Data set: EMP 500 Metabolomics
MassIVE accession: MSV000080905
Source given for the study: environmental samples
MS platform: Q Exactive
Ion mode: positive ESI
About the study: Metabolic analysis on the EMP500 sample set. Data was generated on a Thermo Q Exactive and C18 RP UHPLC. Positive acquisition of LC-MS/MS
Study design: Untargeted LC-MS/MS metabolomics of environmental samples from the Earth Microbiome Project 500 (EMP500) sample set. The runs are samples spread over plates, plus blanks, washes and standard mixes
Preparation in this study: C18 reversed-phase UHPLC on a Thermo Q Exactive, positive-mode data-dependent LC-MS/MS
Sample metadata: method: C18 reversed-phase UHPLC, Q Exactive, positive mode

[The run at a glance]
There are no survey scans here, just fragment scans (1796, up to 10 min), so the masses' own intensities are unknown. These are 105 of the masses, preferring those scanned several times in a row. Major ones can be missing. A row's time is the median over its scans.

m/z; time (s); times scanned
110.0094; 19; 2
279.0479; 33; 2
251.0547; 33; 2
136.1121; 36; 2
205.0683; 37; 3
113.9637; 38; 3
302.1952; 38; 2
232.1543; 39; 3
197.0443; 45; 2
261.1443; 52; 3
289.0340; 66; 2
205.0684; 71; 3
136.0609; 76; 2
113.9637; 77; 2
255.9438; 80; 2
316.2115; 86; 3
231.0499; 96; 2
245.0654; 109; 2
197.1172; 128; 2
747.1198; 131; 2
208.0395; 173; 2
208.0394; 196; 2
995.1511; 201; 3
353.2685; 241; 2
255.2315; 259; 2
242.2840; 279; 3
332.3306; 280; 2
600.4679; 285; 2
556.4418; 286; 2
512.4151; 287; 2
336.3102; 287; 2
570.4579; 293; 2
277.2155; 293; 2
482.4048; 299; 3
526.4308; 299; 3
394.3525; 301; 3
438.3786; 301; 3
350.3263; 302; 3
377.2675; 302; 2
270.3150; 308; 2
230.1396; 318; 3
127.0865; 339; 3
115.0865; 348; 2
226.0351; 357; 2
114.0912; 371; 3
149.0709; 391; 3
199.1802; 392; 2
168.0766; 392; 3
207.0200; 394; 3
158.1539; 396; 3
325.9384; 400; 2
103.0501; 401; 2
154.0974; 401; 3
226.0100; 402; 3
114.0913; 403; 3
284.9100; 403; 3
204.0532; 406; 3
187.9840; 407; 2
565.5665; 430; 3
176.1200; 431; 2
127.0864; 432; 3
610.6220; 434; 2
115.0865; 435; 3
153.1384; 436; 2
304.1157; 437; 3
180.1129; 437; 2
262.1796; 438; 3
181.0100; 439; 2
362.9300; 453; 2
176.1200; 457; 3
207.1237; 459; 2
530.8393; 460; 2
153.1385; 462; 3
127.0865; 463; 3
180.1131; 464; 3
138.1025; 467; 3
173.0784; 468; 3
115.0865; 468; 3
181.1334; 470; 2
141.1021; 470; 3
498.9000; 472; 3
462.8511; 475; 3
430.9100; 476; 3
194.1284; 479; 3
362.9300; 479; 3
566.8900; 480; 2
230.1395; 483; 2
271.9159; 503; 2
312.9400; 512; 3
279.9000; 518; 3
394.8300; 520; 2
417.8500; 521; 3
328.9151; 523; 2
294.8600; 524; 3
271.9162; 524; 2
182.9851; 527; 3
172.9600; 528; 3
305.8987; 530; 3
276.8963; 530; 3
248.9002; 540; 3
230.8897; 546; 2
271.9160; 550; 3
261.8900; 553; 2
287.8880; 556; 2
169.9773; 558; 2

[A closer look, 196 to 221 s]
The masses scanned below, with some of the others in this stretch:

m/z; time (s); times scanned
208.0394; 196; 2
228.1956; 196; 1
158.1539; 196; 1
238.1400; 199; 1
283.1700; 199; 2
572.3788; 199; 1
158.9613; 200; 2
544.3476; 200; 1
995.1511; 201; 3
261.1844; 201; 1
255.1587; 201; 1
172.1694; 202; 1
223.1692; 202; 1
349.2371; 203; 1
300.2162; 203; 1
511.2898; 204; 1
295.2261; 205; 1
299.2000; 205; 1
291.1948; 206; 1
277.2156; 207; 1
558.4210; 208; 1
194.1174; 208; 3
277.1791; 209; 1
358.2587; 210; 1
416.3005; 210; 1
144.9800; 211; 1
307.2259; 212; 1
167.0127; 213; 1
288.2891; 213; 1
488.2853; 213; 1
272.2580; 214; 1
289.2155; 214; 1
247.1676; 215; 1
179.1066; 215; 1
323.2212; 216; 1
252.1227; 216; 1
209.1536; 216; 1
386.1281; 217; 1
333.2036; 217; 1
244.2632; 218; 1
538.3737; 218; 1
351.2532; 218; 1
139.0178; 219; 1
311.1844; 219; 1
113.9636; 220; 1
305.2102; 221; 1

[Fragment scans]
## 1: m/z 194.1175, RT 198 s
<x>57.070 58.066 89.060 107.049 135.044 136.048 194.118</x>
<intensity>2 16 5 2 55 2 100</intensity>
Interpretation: Ion C11H16NO2+, likely [M]+ of C11H16NO2; structure open. Estimated probability 0.88.
Fragment ions:
58.066 = C3H8N+
135.044 = C8H7O2+ (loss of C3H9N)
194.118 = C11H16NO2+ precursor
Structure candidates for C11H16NO2 [M]+, most likely first:
(4-carboxyphenyl)methyl-trimethylazanium, C[N+](C)(C)Cc1ccc(C(=O)O)cc1, p=0.57
(3-carboxyphenyl)methyl-trimethylazanium, C[N+](C)(C)Cc1cccc(C(=O)O)c1, p=0.06
something else, p=0.37

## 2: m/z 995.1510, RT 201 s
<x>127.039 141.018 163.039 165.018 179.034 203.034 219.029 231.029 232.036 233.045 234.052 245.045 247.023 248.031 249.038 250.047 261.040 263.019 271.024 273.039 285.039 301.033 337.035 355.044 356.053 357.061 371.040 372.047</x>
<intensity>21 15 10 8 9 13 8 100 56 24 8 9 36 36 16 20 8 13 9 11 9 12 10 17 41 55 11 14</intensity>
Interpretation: Tentative composition C48H35O24+. Estimated probability 0.83.
Fragment ions:
127.039 = C6H7O3+
141.018 = C6H5O4+
163.039 = C9H7O3+
165.018 = C8H5O4+
179.034 = C9H7O4+
203.034 = C11H7O4+
219.029 = C11H7O5+
231.029 = C12H7O5+
232.036 = C12H8O5+•
233.045 = C12H9O5+
245.045 = C13H9O5+
247.023 = C12H7O6+
248.031 = C12H8O6+•
249.038 = C12H9O6+
250.047 = C12H10O6+•
261.040 = C13H9O6+
263.019 = C12H7O7+
273.039 = C14H9O6+
285.039 = C15H9O6+
301.033 = C15H9O7+
355.044 = C18H11O8+
356.053 = C18H12O8+•
357.061 = C18H13O8+
371.040 = C18H11O9+
372.047 = C18H12O9+•

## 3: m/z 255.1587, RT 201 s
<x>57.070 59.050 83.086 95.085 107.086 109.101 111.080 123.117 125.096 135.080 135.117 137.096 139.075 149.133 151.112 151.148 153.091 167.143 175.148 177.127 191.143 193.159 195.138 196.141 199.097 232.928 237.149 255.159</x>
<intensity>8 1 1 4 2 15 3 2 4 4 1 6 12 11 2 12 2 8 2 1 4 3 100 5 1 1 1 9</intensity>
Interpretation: Ion formula C14H23O4+; adduct and structure open. Estimated probability 0.99.
Fragment ions:
57.070 = C4H9+
95.085 = C7H11+
109.101 = C8H13+
135.080 = C9H11O+
137.096 = C9H13O+
139.075 = C8H11O2+
149.133 = C11H17+
151.148 = C11H19+
167.143 = C11H19O+ (loss of C3H4O3)
195.138 = C12H19O2+ (loss of C2H4O2)
255.159 = C14H23O4+ precursor

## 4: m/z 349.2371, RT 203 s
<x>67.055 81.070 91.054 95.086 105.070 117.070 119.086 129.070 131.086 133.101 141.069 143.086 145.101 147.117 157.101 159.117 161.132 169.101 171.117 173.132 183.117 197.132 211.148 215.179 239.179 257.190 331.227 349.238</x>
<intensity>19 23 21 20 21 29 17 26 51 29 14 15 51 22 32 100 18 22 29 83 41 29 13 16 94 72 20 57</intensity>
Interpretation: Ion formula C21H33O4+; adduct and structure open. Estimated probability 1.00.
Fragment ions:
67.055 = C5H7+
81.070 = C6H9+
91.054 = C7H7+
95.086 = C7H11+
105.070 = C8H9+
117.070 = C9H9+
119.086 = C9H11+
129.070 = C10H9+
131.086 = C10H11+
133.101 = C10H13+
141.069 = C11H9+
143.086 = C11H11+
145.101 = C11H13+
147.117 = C11H15+
157.101 = C12H13+
159.117 = C12H15+
161.132 = C12H17+
169.101 = C13H13+
171.117 = C13H15+
173.132 = C13H17+
183.117 = C14H15+
215.179 = C16H23+
239.179 = C18H23+
257.190 = C18H25O+ (loss of C3H8O3)
331.227 = C21H31O3+ (loss of H2O)
349.238 = C21H33O4+ precursor

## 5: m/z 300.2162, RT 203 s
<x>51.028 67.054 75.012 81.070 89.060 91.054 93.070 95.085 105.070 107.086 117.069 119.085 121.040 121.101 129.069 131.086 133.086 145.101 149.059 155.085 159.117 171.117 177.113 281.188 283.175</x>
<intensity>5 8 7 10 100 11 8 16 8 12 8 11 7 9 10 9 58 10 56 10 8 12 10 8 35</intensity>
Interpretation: Tentative composition C16H30NO4+. This scan alone may not settle the call. Estimated probability 0.81.
Fragment ions:
67.054 = C5H7+
81.070 = C6H9+
91.054 = C7H7+
93.070 = C7H9+
95.085 = C7H11+
105.070 = C8H9+
107.086 = C8H11+
117.069 = C9H9+
119.085 = C9H11+
121.101 = C9H13+
129.069 = C10H9+
131.086 = C10H11+
145.101 = C11H13+
149.059 = C9H9O2+
155.085 = C12H11+
159.117 = C12H15+
171.117 = C13H15+

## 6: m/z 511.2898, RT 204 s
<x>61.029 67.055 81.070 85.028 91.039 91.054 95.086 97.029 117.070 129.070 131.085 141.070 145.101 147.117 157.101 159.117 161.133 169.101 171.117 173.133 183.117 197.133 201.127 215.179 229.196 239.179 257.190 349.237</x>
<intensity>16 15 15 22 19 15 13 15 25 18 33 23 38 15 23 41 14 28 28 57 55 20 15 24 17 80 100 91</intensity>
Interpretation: A weak lead: MGMG 18:5, C27H42O9, [M+H]+. Estimated probability 0.67.
Fragment ions:
61.029 = C2H5O2+
67.055 = C5H7+
81.070 = C6H9+
85.028 = C4H5O2+
91.039 = C3H7O3+
91.054 = C7H7+
95.086 = C7H11+
97.029 = C5H5O2+
117.070 = C9H9+
129.070 = C10H9+
131.085 = C10H11+
141.070 = C11H9+
145.101 = C11H13+
147.117 = C11H15+
157.101 = C12H13+
159.117 = C12H15+
161.133 = C12H17+
169.101 = C13H13+
171.117 = C13H15+
173.133 = C13H17+
183.117 = C14H15+
197.133 = C15H17+
201.127 = C14H17O+
215.179 = C16H23+
229.196 = C17H25+
239.179 = C18H23+
257.190 = C18H25O+
349.237 = C21H33O4+

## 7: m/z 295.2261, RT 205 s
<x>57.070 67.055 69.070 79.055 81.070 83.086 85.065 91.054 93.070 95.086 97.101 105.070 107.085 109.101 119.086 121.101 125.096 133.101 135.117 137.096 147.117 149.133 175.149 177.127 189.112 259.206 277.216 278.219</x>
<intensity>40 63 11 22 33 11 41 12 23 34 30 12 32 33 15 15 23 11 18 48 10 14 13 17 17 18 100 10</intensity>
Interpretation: Ion formula C18H31O3+; adduct and structure open. Estimated probability 1.00.
Fragment ions:
57.070 = C4H9+
67.055 = C5H7+
69.070 = C5H9+
79.055 = C6H7+
81.070 = C6H9+
83.086 = C6H11+
85.065 = C5H9O+
91.054 = C7H7+
93.070 = C7H9+
95.086 = C7H11+
97.101 = C7H13+
105.070 = C8H9+
107.085 = C8H11+
109.101 = C8H13+
119.086 = C9H11+
121.101 = C9H13+
125.096 = C8H13O+
133.101 = C10H13+
135.117 = C10H15+
137.096 = C9H13O+
147.117 = C11H15+
149.133 = C11H17+
175.149 = C13H19+
177.127 = C12H17O+
259.206 = C18H27O+ (loss of 2 H2O)
277.216 = C18H29O2+ (loss of H2O)

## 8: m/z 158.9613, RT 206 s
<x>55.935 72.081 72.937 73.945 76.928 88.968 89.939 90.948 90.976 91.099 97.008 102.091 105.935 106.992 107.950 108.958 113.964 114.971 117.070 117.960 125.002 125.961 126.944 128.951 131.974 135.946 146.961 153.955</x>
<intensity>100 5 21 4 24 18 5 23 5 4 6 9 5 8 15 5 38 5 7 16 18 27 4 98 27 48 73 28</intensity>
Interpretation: Reads as salt cluster ion. Estimated probability 0.80.

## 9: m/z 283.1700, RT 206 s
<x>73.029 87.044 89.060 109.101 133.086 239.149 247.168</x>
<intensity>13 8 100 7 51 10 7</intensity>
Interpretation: Fragments with one fitting formula: 109.101 C8H13+, 89.060 C4H9O2+, 87.044 C4H7O2+, 73.029 C3H5O2+.

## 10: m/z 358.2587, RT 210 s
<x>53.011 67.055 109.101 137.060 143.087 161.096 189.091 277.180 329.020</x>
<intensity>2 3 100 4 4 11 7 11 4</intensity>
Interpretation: Ion formula C19H36NO5+; adduct and structure open. This scan alone may not settle the call. Estimated probability 0.95.
Fragment ions:
109.101 = C8H13+
137.060 = C8H9O2+
161.096 = C11H13O+
189.091 = C12H13O2+
277.180 = C17H25O3+

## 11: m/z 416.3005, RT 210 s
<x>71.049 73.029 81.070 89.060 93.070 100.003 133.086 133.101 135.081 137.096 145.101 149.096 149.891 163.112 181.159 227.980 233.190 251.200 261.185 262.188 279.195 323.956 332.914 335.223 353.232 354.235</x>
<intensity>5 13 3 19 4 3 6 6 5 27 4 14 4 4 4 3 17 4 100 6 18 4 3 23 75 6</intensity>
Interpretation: Tentative composition C22H42NO6+. This scan alone may not settle the call. Estimated probability 0.78.
Fragment ions:
71.049 = C4H7O+
73.029 = C3H5O2+
133.101 = C10H13+
135.081 = C9H11O+
137.096 = C9H13O+
145.101 = C11H13+
149.096 = C10H13O+
181.159 = C12H21O+
335.223 = C20H31O4+
353.232 = C20H33O5+

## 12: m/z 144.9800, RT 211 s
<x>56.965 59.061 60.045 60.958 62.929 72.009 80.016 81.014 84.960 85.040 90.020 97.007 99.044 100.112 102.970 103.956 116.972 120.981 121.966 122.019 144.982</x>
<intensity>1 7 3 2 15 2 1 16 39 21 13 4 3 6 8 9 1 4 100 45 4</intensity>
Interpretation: Reads as inorganic or metal-containing ion. This scan alone may not settle the call. Estimated probability 0.78.

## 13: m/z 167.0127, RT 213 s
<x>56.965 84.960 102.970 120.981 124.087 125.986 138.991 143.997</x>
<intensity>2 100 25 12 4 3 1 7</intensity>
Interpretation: Reads as inorganic or metal-containing ion. Estimated probability 0.80.

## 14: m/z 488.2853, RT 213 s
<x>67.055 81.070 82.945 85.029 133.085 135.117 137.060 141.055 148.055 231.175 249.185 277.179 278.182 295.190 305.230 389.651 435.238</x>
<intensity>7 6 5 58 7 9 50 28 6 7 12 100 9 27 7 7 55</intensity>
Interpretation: Fragments with one fitting formula: 141.055 C7H9O3+, 135.117 C10H15+, 85.029 C4H5O2+, 81.070 C6H9+, 67.055 C5H7+.

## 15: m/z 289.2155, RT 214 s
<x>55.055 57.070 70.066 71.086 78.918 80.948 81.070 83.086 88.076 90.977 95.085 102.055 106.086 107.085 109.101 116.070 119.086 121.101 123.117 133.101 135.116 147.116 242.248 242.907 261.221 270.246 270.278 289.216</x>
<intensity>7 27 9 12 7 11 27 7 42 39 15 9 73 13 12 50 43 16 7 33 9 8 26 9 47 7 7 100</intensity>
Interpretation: Losses from the precursor: CO to 261.221. Fragments with one fitting formula: 147.116 C11H15+, 135.116 C10H15+, 133.101 C10H13+, 123.117 C9H15+, 121.101 C9H13+, 119.086 C9H11+, 109.101 C8H13+, 107.085 C8H11+, 95.085 C7H11+, 88.076 C4H10NO+, 83.086 C6H11+, 81.070 C6H9+, 71.086 C5H11+, 70.066 C4H8N+, 57.070 C4H9+, 55.055 C4H7+.

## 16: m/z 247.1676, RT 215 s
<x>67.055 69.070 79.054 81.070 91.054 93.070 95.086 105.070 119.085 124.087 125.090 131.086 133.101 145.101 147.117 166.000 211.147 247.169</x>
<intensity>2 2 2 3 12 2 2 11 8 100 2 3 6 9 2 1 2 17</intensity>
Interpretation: Tentative composition C16H23O2+. This scan alone may not settle the call.

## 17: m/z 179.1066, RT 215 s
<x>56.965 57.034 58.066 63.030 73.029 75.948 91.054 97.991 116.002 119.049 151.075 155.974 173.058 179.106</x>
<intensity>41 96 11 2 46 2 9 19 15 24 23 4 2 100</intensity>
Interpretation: Ion C11H15O2+, likely [M+H]+ of C11H14O2; structure open. Estimated probability 0.86.
Fragment ions:
57.034 = C3H5O+
73.029 = C3H5O2+
91.054 = C7H7+ (loss of C4H8O2)
119.049 = C8H7O+ (loss of C3H8O)
151.075 = C9H11O2+ (loss of C2H4)
179.106 = C11H15O2+ precursor
Structure candidates for C11H14O2 [M+H]+, most likely first:
1-(4-ethoxyphenyl)propan-1-one, CCOc1ccc(C(=O)CC)cc1, p=0.10
something else, p=0.90

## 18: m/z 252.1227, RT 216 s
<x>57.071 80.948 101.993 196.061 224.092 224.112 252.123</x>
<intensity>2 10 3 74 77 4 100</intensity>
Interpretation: Tentatively CCOC(=O)c1cc(C(=O)OCC)c(C)nc1C (C13H17NO4, [M+H]+). Estimated probability 0.69.
Fragment ions:
196.061 = C9H10NO4+ (loss of C4H8)
224.092 = C11H14NO4+ (loss of C2H4)
252.123 = C13H18NO4+ precursor
Structure candidates for C13H17NO4 [M+H]+, most likely first:
CCOC(=O)c1cc(C(=O)OCC)c(C)nc1C, p=0.69
something else, p=0.31

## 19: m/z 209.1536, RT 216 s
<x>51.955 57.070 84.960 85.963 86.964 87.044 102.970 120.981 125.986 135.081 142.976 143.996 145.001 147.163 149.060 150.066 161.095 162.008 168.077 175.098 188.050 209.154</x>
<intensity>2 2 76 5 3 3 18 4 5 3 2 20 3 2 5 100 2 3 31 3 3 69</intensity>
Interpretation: Ion formula C13H21O2+; adduct and structure open. This scan alone may not settle the call.

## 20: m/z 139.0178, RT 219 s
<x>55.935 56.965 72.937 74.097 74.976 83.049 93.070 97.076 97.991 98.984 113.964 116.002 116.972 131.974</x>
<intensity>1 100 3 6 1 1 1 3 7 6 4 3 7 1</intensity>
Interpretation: Reads as inorganic or metal-containing ion. Estimated probability 0.80.

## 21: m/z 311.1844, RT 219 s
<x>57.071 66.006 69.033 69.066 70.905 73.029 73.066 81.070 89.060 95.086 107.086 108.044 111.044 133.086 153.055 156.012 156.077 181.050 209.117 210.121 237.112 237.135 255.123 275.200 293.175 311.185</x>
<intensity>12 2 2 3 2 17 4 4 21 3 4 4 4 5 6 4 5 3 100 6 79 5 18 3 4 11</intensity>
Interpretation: Tentative composition C17H27O5+. This scan alone may not settle the call. Estimated probability 0.88.
Fragment ions:
57.071 = C4H9+
73.029 = C3H5O2+
73.066 = C4H9O+
81.070 = C6H9+
107.086 = C8H11+
153.055 = C8H9O3+
209.117 = C12H17O3+
237.112 = C13H17O4+ (loss of C4H10O)
255.123 = C13H19O5+ (loss of C4H8)
311.185 = C17H27O5+ precursor

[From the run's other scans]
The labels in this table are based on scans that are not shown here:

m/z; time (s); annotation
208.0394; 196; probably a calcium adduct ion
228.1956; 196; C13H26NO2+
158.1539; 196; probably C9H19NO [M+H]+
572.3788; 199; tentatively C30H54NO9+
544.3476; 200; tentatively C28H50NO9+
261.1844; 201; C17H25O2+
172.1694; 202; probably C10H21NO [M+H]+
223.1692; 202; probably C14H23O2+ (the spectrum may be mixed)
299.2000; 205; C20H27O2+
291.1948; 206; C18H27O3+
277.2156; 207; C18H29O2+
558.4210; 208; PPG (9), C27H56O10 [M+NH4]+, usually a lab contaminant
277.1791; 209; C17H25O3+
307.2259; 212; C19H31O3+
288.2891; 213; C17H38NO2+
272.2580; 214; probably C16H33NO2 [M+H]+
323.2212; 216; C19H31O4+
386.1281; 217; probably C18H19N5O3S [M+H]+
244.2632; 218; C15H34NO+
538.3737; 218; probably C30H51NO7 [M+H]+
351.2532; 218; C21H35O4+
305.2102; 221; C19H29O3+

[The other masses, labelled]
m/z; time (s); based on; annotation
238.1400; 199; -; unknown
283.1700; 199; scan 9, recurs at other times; unknown (perhaps background, or a peak's tail)
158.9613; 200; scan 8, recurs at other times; probably a salt cluster ion (perhaps background, or a peak's tail)
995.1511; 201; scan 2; tentatively C48H35O24+
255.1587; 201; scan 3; C14H23O4+
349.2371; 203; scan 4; C21H33O4+
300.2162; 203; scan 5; tentatively C16H30NO4+
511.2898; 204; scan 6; tentatively MGMG 18:5, C27H42O9 [M+H]+
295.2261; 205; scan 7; C18H31O3+
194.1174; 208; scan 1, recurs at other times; probably C11H16NO2 [M]+ (perhaps background, or a peak's tail)
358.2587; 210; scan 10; probably C19H36NO5+
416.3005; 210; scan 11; tentatively C22H42NO6+
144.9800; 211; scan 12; probably an inorganic or metal-containing ion
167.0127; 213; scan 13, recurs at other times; probably an inorganic or metal-containing ion (perhaps background, or a peak's tail)
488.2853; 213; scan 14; unknown
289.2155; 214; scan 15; unknown
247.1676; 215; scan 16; tentatively C16H23O2+
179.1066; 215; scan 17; probably C11H14O2 [M+H]+
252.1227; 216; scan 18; tentatively CCOC(=O)c1cc(C(=O)OCC)c(C)nc1C, C13H17NO4 [M+H]+
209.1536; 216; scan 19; probably C13H21O2+
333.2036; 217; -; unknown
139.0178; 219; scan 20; probably an inorganic or metal-containing ion
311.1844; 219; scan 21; tentatively C17H27O5+
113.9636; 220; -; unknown